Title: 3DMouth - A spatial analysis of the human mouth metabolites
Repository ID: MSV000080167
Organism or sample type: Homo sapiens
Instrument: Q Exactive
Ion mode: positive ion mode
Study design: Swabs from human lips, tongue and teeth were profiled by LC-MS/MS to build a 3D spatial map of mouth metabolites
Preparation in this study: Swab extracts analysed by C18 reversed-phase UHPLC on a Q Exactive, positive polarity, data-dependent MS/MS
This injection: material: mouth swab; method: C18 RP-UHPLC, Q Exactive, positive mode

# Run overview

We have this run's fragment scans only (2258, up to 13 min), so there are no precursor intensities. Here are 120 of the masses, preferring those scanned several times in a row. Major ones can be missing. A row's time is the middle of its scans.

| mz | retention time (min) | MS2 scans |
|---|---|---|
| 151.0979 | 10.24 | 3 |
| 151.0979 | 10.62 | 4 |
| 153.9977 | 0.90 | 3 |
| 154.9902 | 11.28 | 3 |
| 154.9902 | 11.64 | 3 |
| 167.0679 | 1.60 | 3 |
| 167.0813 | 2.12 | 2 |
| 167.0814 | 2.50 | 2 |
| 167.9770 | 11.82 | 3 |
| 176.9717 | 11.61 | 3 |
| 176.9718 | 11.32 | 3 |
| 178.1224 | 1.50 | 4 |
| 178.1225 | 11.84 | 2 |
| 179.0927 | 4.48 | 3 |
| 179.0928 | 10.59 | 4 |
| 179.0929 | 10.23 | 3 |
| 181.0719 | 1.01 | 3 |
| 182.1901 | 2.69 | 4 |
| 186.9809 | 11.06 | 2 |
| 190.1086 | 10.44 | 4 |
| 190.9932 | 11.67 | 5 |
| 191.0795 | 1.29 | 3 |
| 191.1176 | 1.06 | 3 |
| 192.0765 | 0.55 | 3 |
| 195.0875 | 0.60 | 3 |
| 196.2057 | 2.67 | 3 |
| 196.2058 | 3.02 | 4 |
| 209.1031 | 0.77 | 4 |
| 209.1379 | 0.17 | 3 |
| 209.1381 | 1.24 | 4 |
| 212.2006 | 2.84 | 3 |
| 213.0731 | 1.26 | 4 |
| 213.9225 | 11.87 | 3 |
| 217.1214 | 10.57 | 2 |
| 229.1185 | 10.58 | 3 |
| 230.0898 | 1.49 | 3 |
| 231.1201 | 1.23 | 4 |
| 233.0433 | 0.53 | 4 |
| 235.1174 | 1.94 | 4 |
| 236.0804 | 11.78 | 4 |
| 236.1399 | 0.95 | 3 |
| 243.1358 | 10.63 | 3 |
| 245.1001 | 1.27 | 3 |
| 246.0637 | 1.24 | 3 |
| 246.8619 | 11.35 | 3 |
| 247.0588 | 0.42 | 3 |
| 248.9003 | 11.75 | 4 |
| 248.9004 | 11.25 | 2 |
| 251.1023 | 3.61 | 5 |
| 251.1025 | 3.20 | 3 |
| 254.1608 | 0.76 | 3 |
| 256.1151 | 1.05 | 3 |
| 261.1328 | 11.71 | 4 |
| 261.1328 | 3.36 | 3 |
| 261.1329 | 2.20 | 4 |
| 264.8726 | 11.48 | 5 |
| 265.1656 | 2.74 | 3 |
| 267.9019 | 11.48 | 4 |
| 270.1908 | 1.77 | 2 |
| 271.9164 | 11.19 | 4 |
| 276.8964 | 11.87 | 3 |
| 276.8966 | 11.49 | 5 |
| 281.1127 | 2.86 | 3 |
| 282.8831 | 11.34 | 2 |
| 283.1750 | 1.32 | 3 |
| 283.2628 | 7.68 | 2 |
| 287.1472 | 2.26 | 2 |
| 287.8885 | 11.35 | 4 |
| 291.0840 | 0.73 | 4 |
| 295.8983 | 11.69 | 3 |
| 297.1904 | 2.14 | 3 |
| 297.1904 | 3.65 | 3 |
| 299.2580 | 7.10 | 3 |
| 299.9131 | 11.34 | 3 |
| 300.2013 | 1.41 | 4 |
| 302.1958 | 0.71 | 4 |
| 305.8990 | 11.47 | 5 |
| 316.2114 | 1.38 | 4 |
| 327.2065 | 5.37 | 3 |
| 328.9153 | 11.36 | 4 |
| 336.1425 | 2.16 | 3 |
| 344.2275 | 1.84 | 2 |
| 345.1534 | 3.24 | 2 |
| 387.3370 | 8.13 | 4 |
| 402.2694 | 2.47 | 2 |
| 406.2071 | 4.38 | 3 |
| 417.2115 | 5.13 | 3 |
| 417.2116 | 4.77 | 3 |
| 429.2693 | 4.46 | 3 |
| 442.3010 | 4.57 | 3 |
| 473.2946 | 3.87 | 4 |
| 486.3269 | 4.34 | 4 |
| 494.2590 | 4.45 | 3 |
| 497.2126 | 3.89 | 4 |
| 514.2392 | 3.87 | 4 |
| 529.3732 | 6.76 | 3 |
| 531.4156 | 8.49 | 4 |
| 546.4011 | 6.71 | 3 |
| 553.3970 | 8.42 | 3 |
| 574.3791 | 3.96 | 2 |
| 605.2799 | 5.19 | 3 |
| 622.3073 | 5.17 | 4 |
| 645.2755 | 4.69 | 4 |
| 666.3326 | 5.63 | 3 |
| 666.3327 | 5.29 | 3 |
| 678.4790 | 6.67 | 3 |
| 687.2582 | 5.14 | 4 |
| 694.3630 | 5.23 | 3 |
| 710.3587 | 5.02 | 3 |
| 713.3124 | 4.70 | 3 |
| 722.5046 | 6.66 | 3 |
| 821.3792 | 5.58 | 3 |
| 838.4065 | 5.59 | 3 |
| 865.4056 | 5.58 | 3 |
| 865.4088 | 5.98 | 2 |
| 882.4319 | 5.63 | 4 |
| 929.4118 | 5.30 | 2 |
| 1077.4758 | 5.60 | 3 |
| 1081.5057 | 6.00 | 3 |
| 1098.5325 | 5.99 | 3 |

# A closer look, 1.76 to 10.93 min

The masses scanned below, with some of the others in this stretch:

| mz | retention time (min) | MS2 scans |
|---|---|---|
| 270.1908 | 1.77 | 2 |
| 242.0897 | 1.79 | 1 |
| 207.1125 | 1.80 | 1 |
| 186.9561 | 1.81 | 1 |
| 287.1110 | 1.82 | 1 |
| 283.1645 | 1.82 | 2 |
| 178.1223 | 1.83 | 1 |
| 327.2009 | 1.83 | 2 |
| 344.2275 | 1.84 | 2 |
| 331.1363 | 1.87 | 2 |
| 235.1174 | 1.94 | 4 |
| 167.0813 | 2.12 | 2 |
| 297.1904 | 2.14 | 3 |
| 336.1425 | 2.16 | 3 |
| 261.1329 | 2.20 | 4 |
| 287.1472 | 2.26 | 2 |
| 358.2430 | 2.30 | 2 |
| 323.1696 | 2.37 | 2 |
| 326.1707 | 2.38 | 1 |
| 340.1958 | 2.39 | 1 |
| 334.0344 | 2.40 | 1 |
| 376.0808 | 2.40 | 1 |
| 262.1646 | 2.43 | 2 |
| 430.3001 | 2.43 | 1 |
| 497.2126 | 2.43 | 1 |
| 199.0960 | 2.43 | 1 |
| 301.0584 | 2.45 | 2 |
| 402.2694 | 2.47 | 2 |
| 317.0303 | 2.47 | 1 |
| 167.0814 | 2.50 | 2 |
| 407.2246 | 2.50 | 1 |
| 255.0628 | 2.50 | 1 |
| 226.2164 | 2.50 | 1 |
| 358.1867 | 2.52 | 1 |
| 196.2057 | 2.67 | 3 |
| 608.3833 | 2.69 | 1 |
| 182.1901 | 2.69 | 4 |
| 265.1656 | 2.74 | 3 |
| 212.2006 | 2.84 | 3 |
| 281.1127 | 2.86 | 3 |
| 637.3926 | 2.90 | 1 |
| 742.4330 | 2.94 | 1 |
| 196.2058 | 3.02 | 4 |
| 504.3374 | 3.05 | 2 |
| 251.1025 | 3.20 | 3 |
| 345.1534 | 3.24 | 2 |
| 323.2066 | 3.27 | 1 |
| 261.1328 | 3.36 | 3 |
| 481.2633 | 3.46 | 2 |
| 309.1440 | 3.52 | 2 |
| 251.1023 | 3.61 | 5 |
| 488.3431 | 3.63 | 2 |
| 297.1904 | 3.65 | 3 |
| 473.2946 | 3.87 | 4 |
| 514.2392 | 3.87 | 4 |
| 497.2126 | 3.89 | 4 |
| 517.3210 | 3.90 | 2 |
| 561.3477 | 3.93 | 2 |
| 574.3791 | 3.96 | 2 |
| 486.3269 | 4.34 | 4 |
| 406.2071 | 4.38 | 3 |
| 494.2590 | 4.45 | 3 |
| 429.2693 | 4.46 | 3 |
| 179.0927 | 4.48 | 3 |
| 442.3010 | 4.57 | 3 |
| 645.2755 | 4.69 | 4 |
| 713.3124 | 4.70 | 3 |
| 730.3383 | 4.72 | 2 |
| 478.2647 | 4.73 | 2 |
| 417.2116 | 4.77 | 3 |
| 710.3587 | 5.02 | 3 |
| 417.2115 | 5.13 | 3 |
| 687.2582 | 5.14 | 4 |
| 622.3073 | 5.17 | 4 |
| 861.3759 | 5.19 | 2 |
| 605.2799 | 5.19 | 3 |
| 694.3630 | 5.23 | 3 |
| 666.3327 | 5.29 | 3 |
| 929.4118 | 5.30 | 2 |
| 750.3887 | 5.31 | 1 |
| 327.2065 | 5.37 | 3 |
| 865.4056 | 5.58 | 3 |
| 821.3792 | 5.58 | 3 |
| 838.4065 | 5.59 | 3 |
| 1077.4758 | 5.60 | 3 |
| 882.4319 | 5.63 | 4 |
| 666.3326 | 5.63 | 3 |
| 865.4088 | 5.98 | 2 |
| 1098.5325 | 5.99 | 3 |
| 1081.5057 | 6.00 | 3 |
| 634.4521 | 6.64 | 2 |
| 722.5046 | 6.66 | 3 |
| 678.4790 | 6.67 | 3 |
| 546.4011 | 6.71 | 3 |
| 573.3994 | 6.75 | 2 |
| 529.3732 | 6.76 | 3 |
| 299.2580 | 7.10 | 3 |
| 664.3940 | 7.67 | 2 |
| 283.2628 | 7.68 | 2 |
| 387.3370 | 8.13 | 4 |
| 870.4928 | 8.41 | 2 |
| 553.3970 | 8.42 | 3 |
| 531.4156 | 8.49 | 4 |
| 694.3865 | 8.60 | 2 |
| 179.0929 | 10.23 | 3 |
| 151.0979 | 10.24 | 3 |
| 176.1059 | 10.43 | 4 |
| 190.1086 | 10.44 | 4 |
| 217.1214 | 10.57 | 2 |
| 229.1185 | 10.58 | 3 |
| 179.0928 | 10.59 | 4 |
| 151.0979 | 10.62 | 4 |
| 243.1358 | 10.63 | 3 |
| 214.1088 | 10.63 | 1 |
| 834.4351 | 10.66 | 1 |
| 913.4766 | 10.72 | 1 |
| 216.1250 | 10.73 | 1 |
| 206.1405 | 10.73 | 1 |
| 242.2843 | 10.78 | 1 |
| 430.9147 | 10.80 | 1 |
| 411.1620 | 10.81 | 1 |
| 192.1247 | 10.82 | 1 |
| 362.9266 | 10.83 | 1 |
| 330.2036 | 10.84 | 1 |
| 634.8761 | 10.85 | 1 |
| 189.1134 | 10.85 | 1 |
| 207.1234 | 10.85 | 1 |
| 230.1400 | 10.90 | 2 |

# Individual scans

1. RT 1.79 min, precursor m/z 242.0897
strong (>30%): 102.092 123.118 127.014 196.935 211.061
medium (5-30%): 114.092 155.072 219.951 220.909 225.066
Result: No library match. Formula: undetermined. Small ions: 102.092 C5H12NO+.

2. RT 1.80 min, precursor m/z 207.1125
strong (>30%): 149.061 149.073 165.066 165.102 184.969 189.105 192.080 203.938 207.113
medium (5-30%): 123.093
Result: The ion is C11H15N2O2+. A better scan would help confirm this. Much of the strong signal is not assigned to this ion.

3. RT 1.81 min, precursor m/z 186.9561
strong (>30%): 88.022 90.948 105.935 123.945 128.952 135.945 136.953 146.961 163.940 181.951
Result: Reads as inorganic or metal-containing ion.

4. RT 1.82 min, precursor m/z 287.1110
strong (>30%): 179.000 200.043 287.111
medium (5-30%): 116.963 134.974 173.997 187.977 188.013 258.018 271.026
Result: Tentative composition C12H16N4NaO3+. This ion alone may not settle the call. Much of the strong signal is not assigned to this ion.

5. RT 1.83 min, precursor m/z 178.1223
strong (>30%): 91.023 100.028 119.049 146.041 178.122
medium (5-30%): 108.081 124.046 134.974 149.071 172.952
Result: The ion is C11H16NO+. A better scan would help confirm this. Much of the strong signal is not assigned to this ion.

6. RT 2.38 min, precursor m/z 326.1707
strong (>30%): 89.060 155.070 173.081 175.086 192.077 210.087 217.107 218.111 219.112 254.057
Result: Tentative composition C15H24N3O5+. This spectrum alone may not be enough to confirm it.
Peaks: 219.112 C12H15N2O2+; 217.107 C10H17O5+; 210.087 C9H12N3O3+; 192.077 C9H10N3O2+; 173.081 C8H13O4+; 89.060 C4H9O2+

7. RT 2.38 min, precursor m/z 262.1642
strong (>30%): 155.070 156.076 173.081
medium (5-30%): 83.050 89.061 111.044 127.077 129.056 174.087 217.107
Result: Tentative composition C12H24NO5+. A better scan would help confirm this.

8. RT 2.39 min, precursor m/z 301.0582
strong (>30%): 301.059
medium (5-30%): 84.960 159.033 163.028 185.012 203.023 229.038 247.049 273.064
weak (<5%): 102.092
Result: Reads as metal adduct ion.

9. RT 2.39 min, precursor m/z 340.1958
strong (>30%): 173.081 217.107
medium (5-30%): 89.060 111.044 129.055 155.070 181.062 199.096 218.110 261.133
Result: Ion C14H30NO8+, likely [M+NH4]+ of C14H26O8; structure open. Much of the strong signal is not assigned to this ion.

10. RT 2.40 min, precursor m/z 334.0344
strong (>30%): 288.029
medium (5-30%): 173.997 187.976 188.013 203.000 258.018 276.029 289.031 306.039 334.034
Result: Reads as iron adduct ion (FeC11H18O8+).

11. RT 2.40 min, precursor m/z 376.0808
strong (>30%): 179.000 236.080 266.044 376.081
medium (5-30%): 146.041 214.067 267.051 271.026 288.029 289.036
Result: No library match. Candidate ion formulas, none certain: C13H18N3O8S+ 0.57. If right, neutral C13H17N3O8S, [M+H]+. If C13H18N3O8S+: assigned ions: 288.029 C9H10N3O6S+, 266.044 C7H12N3O6S+, 214.067 C4H12N3O7+.

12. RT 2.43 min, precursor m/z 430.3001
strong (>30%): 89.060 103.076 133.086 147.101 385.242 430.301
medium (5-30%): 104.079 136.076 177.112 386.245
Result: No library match. Formula: undetermined. Neutral losses: C2H7N to 385.242. Small ions: 103.076 C5H11O2+, 89.060 C4H9O2+. Commonly read as 89.060 (polyethylene glycol unit), though other structures fit.

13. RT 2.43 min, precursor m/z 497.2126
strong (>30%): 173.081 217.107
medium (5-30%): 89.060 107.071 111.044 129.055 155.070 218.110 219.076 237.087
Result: Reads as magnesium adduct ion (MgC17H37N4O9S+).

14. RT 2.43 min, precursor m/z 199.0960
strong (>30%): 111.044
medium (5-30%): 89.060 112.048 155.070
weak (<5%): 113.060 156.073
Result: Tentative composition C10H15O4+.
Peaks: 111.044 C6H7O2+ loss of C4H8O2; 89.060 C4H9O2+

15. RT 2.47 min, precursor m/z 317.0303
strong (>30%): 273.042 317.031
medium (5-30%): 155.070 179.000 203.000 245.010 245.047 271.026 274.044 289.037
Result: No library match. Formula: undetermined. Neutral losses: CO to 289.037, CO2 to 273.042, CH2O2 to 271.026.

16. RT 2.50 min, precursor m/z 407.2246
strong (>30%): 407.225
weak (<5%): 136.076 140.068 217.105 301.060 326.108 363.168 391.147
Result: The ion is C17H36NaO9+. This ion alone may not settle the call.

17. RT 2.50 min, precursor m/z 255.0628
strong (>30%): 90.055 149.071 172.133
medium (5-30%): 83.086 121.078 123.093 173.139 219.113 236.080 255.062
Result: Tentative composition C10H16KO5+. This ion alone may not settle the call. Much of the strong signal is not assigned to this ion.

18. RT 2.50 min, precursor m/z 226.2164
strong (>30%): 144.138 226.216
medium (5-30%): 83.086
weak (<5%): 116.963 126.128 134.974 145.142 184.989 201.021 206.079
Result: Ion C14H28NO+, likely [M+H]+ of C14H27NO; structure open.
Peaks: 226.216 precursor; 144.138 C8H18NO+ loss of C6H10; 126.128 C8H16N+; 83.086 C6H11+
Possible structures for C14H27NO [M+H]+ (probability): 2-(dicyclohexylamino)ethanol, OCCN(C1CCCCC1)C1CCCCC1: 27%; N-cyclohexyloctanamide, CCCCCCCC(=O)NC1CCCCC1: 5%; other: 68%

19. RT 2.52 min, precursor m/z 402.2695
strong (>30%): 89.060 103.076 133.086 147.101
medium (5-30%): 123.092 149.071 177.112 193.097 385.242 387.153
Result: Likely COCCOCCOCCOCCOCCOCCOCCOCCO (C17H36O9, [M+NH4]+). Class: Organooxygen compounds.
Peaks: 385.242 C17H37O9+ loss of NH3; 177.112 C8H17O4+; 147.101 C7H15O3+; 103.076 C5H11O2+; 89.060 C4H9O2+
Possible structures for C17H36O9 [M+NH4]+ (probability): COCCOCCOCCOCCOCCOCCOCCOCCO: 76%; other: 24%

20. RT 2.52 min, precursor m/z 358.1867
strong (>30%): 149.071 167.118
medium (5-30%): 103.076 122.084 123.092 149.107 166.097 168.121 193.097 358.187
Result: Ion C18H24N5O3+, likely [M+H]+ of C18H23N5O3; structure open.
Peaks: 358.187 precursor; 193.097 C10H13N2O2+; 167.118 C9H15N2O+; 166.097 C8H12N3O+; 149.107 C9H13N2+; 149.071 C8H9N2O+; 123.092 C7H11N2+; 122.084 C7H10N2+•; 103.076 C5H11O2+

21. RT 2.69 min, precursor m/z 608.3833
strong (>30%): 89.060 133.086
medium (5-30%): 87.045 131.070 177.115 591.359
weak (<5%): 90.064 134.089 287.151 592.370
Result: The ion is C26H58NO14+. Class: Organooxygen compounds.
Peaks: 591.359 C26H55O14+ loss of NH3; 177.115 C11H15NO+•; 131.070 C6H11O3+; 89.060 C4H9O2+; 87.045 C4H7O2+

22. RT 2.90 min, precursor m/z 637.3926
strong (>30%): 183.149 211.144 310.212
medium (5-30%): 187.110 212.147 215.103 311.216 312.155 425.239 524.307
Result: Ion C31H53N6O8+, likely [M+H]+ of C31H52N6O8; structure open.
Peaks: 524.307 C25H42N5O7+; 310.212 C16H28N3O3+; 215.103 C9H15N2O4+; 211.144 C11H19N2O2+; 187.110 C11H13N3+•; 183.149 C10H19N2O+

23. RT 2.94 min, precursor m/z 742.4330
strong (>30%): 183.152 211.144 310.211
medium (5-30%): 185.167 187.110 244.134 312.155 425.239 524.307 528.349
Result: Ion C34H60N7O11+, likely [M+H]+ of C34H59N7O11; structure open.
Peaks: 244.134 C15H18NO2+; 187.110 C11H13N3+•

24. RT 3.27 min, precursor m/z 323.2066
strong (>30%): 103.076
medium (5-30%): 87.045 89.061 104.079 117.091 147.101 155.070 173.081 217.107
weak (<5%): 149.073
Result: The ion is C15H31O7+. This ion alone may not settle the call.
Peaks: 173.081 C8H13O4+; 147.101 C7H15O3+; 117.091 C6H13O2+; 103.076 C5H11O2+

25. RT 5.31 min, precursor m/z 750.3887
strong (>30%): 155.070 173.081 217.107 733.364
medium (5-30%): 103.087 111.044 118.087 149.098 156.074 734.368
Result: Ion C41H49FN9O4+; neutral C41H48FN9O4, RDBE 22; structure open.
Peaks: 733.364 C41H46FN8O4+ loss of NH3; 149.098 C7H14FO2+; 118.087 C5H12NO2+; 111.044 C6H7O2+; 103.087 C4H11N2O+

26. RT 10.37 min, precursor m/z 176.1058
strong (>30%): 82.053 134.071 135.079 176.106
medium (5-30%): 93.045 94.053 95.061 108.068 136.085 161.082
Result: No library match. Formula: undetermined. Small ions: 134.071 C7H8N3+.

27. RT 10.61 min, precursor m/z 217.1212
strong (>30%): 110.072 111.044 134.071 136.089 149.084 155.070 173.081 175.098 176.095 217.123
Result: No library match. Formula: undetermined. Small ions: 134.071 C7H8N3+.

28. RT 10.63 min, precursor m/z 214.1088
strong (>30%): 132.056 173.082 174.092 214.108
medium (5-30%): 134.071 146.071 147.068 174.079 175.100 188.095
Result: The ion is C11H12N5+. A better scan would help confirm this.
Peaks: 214.108 precursor; 174.079 C8H8N5+ loss of C3H4; 173.082 C9H9N4+ loss of C2H3N; 146.071 C8H8N3+ loss of C3H4N2; 134.071 C7H8N3+ loss of C4H4N2; 132.056 C7H6N3+ loss of C4H6N2

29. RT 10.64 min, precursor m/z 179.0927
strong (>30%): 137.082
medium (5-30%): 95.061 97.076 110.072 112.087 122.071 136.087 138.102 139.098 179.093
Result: Ion C8H11N4O+, likely [M+H]+ of C8H10N4O; structure open.
Peaks: 179.093 precursor; 137.082 C6H9N4+ loss of C2H2O; 136.087 C7H10N3+ loss of HNCO; 122.071 C6H8N3+ loss of C2H3NO; 112.087 C5H10N3+ loss of C3HNO; 110.072 C5H8N3+ loss of C3H3NO; 97.076 C5H9N2+ loss of C3H2N2O; 95.061 C5H7N2+ loss of C3H4N2O

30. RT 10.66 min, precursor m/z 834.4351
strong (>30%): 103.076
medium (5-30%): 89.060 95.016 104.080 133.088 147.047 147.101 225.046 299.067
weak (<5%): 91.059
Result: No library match. Formula: undetermined. Small ions: 103.076 C5H11O2+, 89.060 C4H9O2+.

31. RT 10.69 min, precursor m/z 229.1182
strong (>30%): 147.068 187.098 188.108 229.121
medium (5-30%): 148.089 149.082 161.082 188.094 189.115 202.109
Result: Tentative composition C11H13N6+.
Peaks: 229.121 precursor; 202.109 C10H12N5+ loss of HCN; 189.115 C10H13N4+ loss of CN2; 188.094 C9H10N5+ loss of C2H3N; 187.098 C10H11N4+ loss of CH2N2; 161.082 C8H9N4+ loss of C3H4N2; 149.082 C7H9N4+ loss of C4H4N2

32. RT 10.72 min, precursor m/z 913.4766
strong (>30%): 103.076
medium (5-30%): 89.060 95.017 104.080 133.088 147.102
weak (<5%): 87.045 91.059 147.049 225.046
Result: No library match. Formula: undetermined. Small ions: 103.076 C5H11O2+, 89.060 C4H9O2+.

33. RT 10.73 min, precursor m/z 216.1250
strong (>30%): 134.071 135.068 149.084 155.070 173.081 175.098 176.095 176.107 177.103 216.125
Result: Tentative composition C11H14N5+. This ion alone may not settle the call.

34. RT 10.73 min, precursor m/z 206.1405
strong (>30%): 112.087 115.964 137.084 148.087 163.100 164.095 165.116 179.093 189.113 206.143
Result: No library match. Formula: undetermined. Small ions: 148.087 C8H10N3+.

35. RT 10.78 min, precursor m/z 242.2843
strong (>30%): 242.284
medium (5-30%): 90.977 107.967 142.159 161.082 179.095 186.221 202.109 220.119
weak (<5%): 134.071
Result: Tentative composition C16H36N+.

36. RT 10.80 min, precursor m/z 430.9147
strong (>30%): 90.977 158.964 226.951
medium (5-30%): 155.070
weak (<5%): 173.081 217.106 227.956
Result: Reads as salt cluster ion.

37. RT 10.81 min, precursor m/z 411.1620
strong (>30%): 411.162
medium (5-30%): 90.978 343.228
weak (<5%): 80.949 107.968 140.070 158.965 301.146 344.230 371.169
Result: Tentative composition C18H28NaO9+. This ion alone may not settle the call.

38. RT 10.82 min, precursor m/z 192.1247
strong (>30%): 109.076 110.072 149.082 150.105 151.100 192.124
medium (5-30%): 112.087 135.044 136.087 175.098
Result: The ion is C9H14N5+.
Peaks: 192.124 precursor; 175.098 C9H11N4+ loss of NH3; 149.082 C7H9N4+ loss of C2H5N; 136.087 C7H10N3+ loss of C2H4N2; 112.087 C5H10N3+ loss of C4H4N2; 110.072 C5H8N3+ loss of C4H6N2; 109.076 C6H9N2+ loss of C3H5N3

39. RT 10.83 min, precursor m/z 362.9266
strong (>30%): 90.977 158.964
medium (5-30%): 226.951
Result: Reads as salt cluster ion.

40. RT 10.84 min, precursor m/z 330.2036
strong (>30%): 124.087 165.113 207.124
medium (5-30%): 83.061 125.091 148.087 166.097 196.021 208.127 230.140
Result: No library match. Formula: undetermined. Small ions: 166.097 C8H12N3O+, 124.087 C6H10N3+, 83.061 C4H7N2+.

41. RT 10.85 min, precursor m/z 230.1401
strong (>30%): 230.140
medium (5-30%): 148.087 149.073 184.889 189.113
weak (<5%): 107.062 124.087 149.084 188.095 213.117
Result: The ion is C12H16N5+. A better scan would help confirm this.

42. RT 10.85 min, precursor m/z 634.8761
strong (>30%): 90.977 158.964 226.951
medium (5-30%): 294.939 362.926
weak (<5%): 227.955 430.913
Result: Reads as salt cluster ion.

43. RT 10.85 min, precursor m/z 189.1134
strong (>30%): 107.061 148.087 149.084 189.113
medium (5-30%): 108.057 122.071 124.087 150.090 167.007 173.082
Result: Tentative composition C10H13N4+.
Peaks: 189.113 precursor; 173.082 C9H9N4+ loss of CH4; 148.087 C8H10N3+ loss of C2H3N; 124.087 C6H10N3+ loss of C4H3N; 122.071 C6H8N3+ loss of C4H5N; 107.061 C6H7N2+ loss of C4H6N2

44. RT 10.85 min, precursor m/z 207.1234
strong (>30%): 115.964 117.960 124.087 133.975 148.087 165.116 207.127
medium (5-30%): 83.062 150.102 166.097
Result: Tentative composition C10H15N4O+.

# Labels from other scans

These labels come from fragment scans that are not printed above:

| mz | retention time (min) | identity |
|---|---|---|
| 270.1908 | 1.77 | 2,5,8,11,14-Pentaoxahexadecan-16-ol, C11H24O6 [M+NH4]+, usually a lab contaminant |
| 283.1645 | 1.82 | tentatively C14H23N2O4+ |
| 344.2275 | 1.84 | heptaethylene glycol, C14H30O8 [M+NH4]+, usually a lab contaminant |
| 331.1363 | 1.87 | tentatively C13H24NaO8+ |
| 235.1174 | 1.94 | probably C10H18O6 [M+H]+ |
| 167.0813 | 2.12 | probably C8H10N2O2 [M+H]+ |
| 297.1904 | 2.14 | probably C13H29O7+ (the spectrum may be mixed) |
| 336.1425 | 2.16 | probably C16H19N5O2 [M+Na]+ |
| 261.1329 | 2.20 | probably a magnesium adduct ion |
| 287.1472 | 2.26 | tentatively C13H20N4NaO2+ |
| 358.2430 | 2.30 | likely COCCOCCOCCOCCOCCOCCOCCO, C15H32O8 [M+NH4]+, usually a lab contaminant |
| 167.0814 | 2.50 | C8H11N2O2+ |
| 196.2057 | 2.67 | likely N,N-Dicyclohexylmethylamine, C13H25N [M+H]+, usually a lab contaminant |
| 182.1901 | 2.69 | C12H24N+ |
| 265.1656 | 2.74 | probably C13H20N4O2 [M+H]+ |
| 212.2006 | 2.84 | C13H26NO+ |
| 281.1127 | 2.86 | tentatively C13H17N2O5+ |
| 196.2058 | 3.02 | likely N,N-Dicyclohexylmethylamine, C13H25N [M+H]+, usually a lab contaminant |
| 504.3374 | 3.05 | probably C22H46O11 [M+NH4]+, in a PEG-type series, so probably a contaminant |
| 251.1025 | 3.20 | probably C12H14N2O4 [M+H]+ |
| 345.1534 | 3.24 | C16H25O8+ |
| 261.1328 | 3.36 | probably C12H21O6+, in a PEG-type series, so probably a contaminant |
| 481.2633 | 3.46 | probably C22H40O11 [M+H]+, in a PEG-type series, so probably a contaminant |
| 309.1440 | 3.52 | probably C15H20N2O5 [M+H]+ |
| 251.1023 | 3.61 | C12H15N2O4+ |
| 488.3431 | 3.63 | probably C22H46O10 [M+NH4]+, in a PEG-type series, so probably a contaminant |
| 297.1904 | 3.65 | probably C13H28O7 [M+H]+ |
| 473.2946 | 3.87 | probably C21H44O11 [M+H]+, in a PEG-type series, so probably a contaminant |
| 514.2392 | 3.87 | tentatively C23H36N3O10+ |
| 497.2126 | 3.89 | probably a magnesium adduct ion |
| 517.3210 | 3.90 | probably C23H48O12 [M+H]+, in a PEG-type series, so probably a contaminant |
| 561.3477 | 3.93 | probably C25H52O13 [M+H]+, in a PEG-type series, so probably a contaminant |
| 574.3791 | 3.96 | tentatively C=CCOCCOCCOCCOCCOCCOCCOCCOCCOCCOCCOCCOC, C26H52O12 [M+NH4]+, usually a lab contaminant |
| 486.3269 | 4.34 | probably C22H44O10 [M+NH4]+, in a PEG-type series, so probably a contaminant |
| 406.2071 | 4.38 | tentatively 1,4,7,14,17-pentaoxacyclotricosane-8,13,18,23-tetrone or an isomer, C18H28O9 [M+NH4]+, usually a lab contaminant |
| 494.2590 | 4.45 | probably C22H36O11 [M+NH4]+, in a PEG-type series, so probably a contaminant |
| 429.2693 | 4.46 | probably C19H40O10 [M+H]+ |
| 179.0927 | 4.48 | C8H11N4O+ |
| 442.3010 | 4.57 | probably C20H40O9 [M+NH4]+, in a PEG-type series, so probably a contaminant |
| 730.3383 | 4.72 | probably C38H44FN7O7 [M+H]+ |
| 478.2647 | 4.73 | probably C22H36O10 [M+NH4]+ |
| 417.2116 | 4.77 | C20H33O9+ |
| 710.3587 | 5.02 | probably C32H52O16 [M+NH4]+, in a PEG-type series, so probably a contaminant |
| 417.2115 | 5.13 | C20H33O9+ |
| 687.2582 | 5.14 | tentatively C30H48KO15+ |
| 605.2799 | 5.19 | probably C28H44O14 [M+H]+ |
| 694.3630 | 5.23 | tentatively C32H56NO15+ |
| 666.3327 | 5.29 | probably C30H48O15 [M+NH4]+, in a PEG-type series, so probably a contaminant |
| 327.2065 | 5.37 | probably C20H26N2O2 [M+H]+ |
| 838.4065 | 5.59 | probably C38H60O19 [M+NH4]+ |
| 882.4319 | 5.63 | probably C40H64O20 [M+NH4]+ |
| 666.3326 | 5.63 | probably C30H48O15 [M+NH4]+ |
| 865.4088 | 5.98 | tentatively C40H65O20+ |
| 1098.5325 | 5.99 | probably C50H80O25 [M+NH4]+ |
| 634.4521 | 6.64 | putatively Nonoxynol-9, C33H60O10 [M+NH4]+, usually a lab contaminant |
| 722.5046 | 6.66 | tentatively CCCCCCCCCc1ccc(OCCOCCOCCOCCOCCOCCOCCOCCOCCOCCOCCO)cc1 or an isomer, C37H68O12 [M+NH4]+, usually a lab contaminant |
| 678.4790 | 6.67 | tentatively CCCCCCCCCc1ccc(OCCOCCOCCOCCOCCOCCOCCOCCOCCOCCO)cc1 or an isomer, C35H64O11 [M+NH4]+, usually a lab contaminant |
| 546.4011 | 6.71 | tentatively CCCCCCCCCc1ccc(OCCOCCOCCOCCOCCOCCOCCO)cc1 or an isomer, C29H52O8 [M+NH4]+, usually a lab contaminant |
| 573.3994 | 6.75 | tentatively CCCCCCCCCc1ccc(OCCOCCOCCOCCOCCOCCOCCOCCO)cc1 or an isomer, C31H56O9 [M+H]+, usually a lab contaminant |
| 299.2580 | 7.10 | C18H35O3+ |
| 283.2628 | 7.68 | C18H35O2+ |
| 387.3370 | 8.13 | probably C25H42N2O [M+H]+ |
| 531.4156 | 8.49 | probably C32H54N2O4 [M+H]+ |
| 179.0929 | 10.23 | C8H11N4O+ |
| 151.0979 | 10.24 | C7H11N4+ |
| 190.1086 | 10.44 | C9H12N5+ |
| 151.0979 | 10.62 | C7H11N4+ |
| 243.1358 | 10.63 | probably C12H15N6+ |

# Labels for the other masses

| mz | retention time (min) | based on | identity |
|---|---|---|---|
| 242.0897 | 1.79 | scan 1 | unassigned |
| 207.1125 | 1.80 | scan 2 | probably C11H15N2O2+ (the spectrum may be mixed) |
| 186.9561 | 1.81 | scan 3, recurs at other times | probably an inorganic or metal-containing ion (perhaps background, or a peak's tail) |
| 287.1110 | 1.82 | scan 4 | tentatively C12H16N4NaO3+ (the spectrum may be mixed) |
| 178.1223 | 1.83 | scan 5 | probably C11H16NO+ (the spectrum may be mixed) |
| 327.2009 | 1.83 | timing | probably [M+H]+ of the molecule that gives 344.2275 (heptaethylene glycol), usually a lab contaminant |
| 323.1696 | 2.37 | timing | probably [M+H]+ of the molecule that gives 340.1958 (C14H26O8) |
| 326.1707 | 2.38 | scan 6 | tentatively C15H24N3O5+ |
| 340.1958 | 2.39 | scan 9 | probably C14H26O8 [M+NH4]+ (the spectrum may be mixed) |
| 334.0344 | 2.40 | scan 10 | probably an iron adduct ion |
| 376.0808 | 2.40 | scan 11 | unassigned |
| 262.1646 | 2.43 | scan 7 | tentatively C12H24NO5+, in a PEG-type series, so probably a contaminant |
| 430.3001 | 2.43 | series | likely an ethoxylated polymer, in a series 44.026 Da apart in neutral mass |
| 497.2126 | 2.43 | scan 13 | probably a magnesium adduct ion |
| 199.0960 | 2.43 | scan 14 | tentatively C10H15O4+ |
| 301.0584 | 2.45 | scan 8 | probably a metal adduct ion |
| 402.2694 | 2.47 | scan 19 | likely COCCOCCOCCOCCOCCOCCOCCOCCO, C17H36O9 [M+NH4]+, usually a lab contaminant |
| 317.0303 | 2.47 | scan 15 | unassigned |
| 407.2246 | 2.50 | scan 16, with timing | probably [M+Na]+ of the molecule that gives 402.2694 (likely COCCOCCOCCOCCOCCOCCOCCOCCO), usually a lab contaminant |
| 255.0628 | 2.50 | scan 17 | tentatively C10H16KO5+ (the spectrum may be mixed) |
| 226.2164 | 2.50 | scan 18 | probably C14H27NO [M+H]+ |
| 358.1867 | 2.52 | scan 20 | probably C18H23N5O3 [M+H]+ |
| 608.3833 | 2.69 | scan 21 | C26H58NO14+ |
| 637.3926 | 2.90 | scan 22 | probably C31H52N6O8 [M+H]+ |
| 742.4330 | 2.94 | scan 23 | probably C34H59N7O11 [M+H]+ |
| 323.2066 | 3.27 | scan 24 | probably C15H31O7+ |
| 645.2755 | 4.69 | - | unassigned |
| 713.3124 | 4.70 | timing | probably [M+H-NH3]+ of the molecule that gives 730.3383 (C38H44FN7O7) |
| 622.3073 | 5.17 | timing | probably [M+NH4]+ of the molecule that gives 605.2799 (C28H44O14) |
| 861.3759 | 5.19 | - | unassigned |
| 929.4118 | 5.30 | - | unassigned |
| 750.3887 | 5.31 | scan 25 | C41H49FN9O4+ |
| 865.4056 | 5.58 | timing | probably [M+H]+ of the molecule that gives 882.4319 (C40H64O20) |
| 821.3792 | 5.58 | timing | probably [M+H]+ of the molecule that gives 838.4065 (C38H60O19) |
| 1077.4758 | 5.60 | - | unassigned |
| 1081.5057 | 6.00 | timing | probably [M+H]+ of the molecule that gives 1098.5325 (C50H80O25) |
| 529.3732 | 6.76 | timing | probably [M+H]+ of the molecule that gives 546.4011 (tentatively CCCCCCCCCc1ccc(OCCOCCOCCOCCOCCOCCOCCO)cc1 or an isomer), usually a lab contaminant |
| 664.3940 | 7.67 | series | likely an ethoxylated polymer, in a series 44.026 Da apart in neutral mass |
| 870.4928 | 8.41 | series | likely an ethoxylated polymer, in a series 44.026 Da apart in neutral mass |
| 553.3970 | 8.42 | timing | probably [M+Na]+ of the molecule that gives 531.4156 (C32H54N2O4) |
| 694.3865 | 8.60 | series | likely an ethoxylated polymer, in a series 44.026 Da apart in neutral mass |
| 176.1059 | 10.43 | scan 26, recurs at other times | unassigned (perhaps background, or a peak's tail) |
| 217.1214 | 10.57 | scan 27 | unassigned |
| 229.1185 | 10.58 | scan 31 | tentatively C11H13N6+ |
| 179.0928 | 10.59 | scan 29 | probably C8H10N4O [M+H]+ |
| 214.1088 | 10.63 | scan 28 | probably C11H12N5+ |
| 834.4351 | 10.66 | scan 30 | unassigned |
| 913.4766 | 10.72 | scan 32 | unassigned |
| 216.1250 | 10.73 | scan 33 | tentatively C11H14N5+ |
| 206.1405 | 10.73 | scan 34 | unassigned |
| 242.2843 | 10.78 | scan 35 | tentatively C16H36N+ |
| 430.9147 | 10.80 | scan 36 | probably a salt cluster ion |
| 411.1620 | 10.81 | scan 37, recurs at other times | tentatively C18H28NaO9+ (perhaps background, or a peak's tail) |
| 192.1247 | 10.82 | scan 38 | C9H14N5+ |
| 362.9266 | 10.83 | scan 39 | probably a salt cluster ion |
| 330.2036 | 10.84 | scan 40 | unassigned |
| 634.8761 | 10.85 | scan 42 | probably a salt cluster ion |
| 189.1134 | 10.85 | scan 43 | tentatively C10H13N4+ |
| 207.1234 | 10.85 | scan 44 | tentatively C10H15N4O+ |
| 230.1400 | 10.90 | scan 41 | probably C12H16N5+ |

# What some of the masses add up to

- At 1.84 min, 2 masses probably come from one molecule, heptaethylene glycol (C14H30O8), usually a lab contaminant: 344.2275 [M+NH4]+ and 327.2009 [M+H]+.
- At 2.39 min, 2 masses probably come from one molecule, C14H26O8: 340.1958 [M+NH4]+ and 323.1696 [M+H]+.
- At 2.47 min, 2 masses probably come from one molecule, likely COCCOCCOCCOCCOCCOCCOCCOCCO (C17H36O9), usually a lab contaminant: 402.2694 [M+NH4]+ and 407.2246 [M+Na]+.
- At 4.72 min, 2 masses probably come from one molecule, C38H44FN7O7: 730.3383 [M+H]+ and 713.3124 [M+H-NH3]+.
- At 5.19 min, 2 masses probably come from one molecule, C28H44O14: 605.2799 [M+H]+ and 622.3073 [M+NH4]+.
- At 5.59 min, 2 masses probably come from one molecule, C38H60O19: 838.4065 [M+NH4]+ and 821.3792 [M+H]+.
- At 5.63 min, 2 masses probably come from one molecule, C40H64O20: 882.4319 [M+NH4]+ and 865.4056 [M+H]+.
- At 5.99 min, 2 masses probably come from one molecule, C50H80O25: 1098.5325 [M+NH4]+ and 1081.5057 [M+H]+.
- At 6.71 min, 2 masses probably come from one molecule, tentatively CCCCCCCCCc1ccc(OCCOCCOCCOCCOCCOCCOCCO)cc1 or an isomer (C29H52O8), usually a lab contaminant: 546.4011 [M+NH4]+ and 529.3732 [M+H]+.
- At 8.49 min, 2 masses probably come from one molecule, C32H54N2O4: 531.4156 [M+H]+ and 553.3970 [M+Na]+.